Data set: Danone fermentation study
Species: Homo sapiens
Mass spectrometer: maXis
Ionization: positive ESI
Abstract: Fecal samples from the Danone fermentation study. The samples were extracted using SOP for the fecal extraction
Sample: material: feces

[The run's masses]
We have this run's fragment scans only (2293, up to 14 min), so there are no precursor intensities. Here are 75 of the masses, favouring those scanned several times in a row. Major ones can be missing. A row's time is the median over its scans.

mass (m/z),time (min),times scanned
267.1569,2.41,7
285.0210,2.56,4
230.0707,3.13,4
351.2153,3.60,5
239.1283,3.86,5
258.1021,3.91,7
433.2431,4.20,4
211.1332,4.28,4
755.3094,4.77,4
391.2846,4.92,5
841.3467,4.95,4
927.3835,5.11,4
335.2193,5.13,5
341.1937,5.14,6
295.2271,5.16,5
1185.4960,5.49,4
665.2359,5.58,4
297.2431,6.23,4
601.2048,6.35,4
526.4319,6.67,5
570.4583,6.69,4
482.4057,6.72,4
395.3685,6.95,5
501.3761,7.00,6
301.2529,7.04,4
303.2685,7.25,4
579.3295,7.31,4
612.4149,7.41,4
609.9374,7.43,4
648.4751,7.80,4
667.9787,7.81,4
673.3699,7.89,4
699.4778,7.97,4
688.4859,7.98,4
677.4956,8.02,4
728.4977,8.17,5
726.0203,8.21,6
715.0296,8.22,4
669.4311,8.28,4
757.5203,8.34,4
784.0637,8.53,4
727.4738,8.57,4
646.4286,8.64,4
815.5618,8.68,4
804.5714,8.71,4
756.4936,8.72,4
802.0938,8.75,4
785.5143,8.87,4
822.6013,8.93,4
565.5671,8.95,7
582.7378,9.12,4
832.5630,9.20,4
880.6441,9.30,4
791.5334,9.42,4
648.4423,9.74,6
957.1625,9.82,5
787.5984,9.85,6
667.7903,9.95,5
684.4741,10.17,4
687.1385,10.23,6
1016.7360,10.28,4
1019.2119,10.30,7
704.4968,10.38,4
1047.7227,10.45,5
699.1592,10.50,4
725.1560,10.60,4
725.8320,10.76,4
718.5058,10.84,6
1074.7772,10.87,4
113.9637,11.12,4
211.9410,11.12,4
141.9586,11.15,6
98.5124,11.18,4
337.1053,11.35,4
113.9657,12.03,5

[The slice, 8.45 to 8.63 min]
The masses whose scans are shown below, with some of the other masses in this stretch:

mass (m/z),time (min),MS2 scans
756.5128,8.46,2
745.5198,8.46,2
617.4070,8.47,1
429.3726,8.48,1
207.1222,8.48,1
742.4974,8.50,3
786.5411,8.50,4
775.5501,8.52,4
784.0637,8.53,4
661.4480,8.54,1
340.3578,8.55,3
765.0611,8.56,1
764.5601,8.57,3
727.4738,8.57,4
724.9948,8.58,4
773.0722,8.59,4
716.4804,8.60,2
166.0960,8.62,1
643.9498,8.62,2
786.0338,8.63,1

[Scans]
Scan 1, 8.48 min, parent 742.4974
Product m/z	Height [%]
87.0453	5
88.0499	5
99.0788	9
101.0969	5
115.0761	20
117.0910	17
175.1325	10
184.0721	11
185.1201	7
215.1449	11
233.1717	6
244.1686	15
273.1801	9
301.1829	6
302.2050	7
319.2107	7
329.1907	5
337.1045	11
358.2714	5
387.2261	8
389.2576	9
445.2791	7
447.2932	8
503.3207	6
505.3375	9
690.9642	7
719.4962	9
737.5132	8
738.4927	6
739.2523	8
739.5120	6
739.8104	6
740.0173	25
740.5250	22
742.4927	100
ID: Low-mass fragments fit 117.0910 C6H13O2+, 115.0761 C6H11O2+.

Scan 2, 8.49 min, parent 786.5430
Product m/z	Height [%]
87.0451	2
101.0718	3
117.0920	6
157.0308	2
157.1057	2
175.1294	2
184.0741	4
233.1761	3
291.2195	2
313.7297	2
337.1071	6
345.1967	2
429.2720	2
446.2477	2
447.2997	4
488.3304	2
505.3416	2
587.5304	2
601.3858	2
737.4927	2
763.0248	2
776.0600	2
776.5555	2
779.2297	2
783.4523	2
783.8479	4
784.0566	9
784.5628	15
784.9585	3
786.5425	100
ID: Best ion formula, uncertain: C46H77NO7P+. This scan alone may not settle the call.

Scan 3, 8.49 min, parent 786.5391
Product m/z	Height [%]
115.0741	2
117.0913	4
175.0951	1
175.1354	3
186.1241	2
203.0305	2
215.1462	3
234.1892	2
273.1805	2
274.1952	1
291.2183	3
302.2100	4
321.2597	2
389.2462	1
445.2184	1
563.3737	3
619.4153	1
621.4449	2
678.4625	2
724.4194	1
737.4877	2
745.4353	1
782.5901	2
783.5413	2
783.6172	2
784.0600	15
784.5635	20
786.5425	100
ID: Best ion formula, uncertain: C46H77NO7P+. This scan alone may not settle the call.

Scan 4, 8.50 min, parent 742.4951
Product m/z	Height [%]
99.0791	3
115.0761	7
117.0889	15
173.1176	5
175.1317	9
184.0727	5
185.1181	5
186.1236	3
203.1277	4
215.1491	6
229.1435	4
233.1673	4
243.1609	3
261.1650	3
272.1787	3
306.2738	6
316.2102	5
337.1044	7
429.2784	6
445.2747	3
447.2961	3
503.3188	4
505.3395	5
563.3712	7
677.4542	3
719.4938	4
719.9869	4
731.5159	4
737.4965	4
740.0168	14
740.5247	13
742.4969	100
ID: Low-mass fragments fit 173.1176 C9H17O3+, 115.0761 C6H11O2+.

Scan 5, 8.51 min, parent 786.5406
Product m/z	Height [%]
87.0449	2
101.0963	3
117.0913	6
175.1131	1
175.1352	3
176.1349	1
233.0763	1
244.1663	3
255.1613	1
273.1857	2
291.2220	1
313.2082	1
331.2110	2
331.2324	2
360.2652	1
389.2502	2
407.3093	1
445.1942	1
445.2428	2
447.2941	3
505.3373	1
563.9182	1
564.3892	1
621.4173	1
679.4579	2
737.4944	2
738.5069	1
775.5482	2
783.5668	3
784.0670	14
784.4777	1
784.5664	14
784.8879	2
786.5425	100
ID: Best ion formula, uncertain: C46H77NO7P+. This scan alone may not settle the call.

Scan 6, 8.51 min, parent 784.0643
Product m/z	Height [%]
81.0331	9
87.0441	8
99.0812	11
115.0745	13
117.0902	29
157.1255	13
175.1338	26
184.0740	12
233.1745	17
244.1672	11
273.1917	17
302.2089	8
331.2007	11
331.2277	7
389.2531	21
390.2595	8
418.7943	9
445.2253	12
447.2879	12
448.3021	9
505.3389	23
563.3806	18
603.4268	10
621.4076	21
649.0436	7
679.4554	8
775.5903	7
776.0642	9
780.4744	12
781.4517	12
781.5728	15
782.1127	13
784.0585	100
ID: Low-mass fragments fit 99.0812 C6H11O+, 87.0441 C4H7O2+.

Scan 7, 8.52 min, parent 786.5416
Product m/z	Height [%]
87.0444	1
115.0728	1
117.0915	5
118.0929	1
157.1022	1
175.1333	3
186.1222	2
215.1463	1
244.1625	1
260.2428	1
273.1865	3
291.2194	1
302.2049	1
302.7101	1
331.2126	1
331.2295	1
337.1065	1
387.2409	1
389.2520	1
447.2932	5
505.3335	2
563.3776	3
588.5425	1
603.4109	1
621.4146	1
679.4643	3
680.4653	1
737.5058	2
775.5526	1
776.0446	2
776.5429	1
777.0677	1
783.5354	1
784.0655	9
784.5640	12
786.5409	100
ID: Best ion formula, uncertain: C46H77NO7P+. This scan alone may not settle the call.

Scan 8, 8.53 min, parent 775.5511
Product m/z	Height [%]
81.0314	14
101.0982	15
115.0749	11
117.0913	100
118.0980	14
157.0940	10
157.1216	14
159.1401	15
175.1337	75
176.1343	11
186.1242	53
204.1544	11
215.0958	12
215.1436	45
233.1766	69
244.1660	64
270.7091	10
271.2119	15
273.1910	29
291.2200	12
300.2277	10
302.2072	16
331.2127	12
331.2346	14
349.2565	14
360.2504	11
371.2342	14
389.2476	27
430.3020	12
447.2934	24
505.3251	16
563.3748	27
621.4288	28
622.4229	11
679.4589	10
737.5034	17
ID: Low-mass fragments fit 118.0980 C4H12N3O+, 117.0913 C6H13O2+.

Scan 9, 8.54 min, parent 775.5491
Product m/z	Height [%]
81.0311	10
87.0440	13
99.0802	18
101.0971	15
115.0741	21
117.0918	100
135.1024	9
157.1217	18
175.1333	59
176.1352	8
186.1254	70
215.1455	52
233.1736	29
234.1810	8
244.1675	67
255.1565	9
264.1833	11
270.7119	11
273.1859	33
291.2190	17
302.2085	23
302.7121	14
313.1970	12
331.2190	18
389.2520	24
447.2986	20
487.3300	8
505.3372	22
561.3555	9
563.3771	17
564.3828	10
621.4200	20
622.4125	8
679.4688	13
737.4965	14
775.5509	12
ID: Low-mass fragments fit 117.0918 C6H13O2+, 87.0440 C4H7O2+.

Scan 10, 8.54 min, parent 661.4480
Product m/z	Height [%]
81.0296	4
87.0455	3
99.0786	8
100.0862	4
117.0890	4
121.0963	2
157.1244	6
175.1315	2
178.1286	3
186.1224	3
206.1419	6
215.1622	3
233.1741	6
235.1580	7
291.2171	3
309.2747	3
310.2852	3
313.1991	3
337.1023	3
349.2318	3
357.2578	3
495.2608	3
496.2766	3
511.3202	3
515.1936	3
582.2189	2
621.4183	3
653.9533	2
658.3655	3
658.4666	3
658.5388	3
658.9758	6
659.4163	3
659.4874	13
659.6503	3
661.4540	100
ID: Low-mass fragments fit 121.0963 C4H13N2O2+, 100.0862 C4H10N3+.

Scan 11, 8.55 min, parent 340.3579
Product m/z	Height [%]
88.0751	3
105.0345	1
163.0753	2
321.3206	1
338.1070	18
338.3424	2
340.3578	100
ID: Best ion formula, uncertain: C22H46NO+.

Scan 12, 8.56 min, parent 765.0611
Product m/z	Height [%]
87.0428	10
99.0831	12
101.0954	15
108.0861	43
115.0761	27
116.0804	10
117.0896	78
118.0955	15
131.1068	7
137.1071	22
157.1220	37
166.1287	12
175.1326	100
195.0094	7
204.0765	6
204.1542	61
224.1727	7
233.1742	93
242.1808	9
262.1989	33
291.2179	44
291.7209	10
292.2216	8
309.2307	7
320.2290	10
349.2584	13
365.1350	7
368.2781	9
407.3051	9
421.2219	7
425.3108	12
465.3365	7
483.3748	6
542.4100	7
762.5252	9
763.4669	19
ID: Low-mass fragments fit 137.1071 C8H13N2+, 131.1068 C7H15O2+, 115.0761 C6H11O2+.

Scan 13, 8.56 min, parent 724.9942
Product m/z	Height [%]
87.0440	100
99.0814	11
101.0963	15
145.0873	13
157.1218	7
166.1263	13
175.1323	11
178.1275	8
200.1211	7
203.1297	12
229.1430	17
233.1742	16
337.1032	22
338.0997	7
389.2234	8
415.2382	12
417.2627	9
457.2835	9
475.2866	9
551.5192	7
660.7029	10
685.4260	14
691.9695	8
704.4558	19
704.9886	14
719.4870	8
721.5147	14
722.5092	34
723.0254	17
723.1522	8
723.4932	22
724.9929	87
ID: Losses from the precursor: HF to 704.9886. Low-mass fragments fit 101.0963 C6H13O+, 87.0440 C4H7O2+.

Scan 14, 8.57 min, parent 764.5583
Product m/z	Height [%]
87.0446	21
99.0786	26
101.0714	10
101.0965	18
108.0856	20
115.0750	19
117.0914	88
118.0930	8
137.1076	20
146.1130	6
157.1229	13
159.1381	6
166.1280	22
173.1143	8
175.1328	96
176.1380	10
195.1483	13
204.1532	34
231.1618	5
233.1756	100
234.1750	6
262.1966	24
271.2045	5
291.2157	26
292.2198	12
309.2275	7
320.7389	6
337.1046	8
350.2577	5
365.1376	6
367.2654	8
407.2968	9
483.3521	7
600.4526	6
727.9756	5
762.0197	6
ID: A weak lead: PC 36:4, C44H80NO8P, [M+H-H2O]+. This scan alone may not settle the call. (p = 0.68).
Peak assignments:
87.0446: C4H7O2+
101.0965: C6H13O+
115.0750: C6H11O2+
117.0914: C6H13O2+
157.1229: C9H17O2+
159.1381: C9H19O2+
175.1328: C9H19O3+
233.1756: C12H25O4+
271.2045: C19H27O+
600.4526: C37H63NO3P+

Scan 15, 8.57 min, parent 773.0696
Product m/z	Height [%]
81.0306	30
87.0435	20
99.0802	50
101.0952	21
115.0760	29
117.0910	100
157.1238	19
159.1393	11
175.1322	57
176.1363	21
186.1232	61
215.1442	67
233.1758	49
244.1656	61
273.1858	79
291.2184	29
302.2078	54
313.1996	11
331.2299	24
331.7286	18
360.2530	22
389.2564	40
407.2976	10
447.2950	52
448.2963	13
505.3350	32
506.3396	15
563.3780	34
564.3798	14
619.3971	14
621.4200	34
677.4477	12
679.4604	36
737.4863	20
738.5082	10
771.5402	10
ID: Low-mass fragments fit 117.0910 C6H13O2+, 115.0760 C6H11O2+, 87.0435 C4H7O2+.

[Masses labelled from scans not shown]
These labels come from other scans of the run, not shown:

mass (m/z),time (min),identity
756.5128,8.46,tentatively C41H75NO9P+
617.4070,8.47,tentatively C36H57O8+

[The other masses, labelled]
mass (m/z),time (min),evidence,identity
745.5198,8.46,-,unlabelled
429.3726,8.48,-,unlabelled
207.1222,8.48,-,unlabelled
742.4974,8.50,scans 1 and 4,unlabelled
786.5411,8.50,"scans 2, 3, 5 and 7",tentatively C46H77NO7P+
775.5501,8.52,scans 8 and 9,unlabelled
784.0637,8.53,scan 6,unlabelled
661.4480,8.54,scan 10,unlabelled
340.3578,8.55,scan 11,tentatively C22H46NO+
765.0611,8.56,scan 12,unlabelled
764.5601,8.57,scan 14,"tentatively PC 36:4, C44H80NO8P [M+H-H2O]+"
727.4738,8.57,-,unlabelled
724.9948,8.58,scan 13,unlabelled
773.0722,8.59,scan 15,unlabelled
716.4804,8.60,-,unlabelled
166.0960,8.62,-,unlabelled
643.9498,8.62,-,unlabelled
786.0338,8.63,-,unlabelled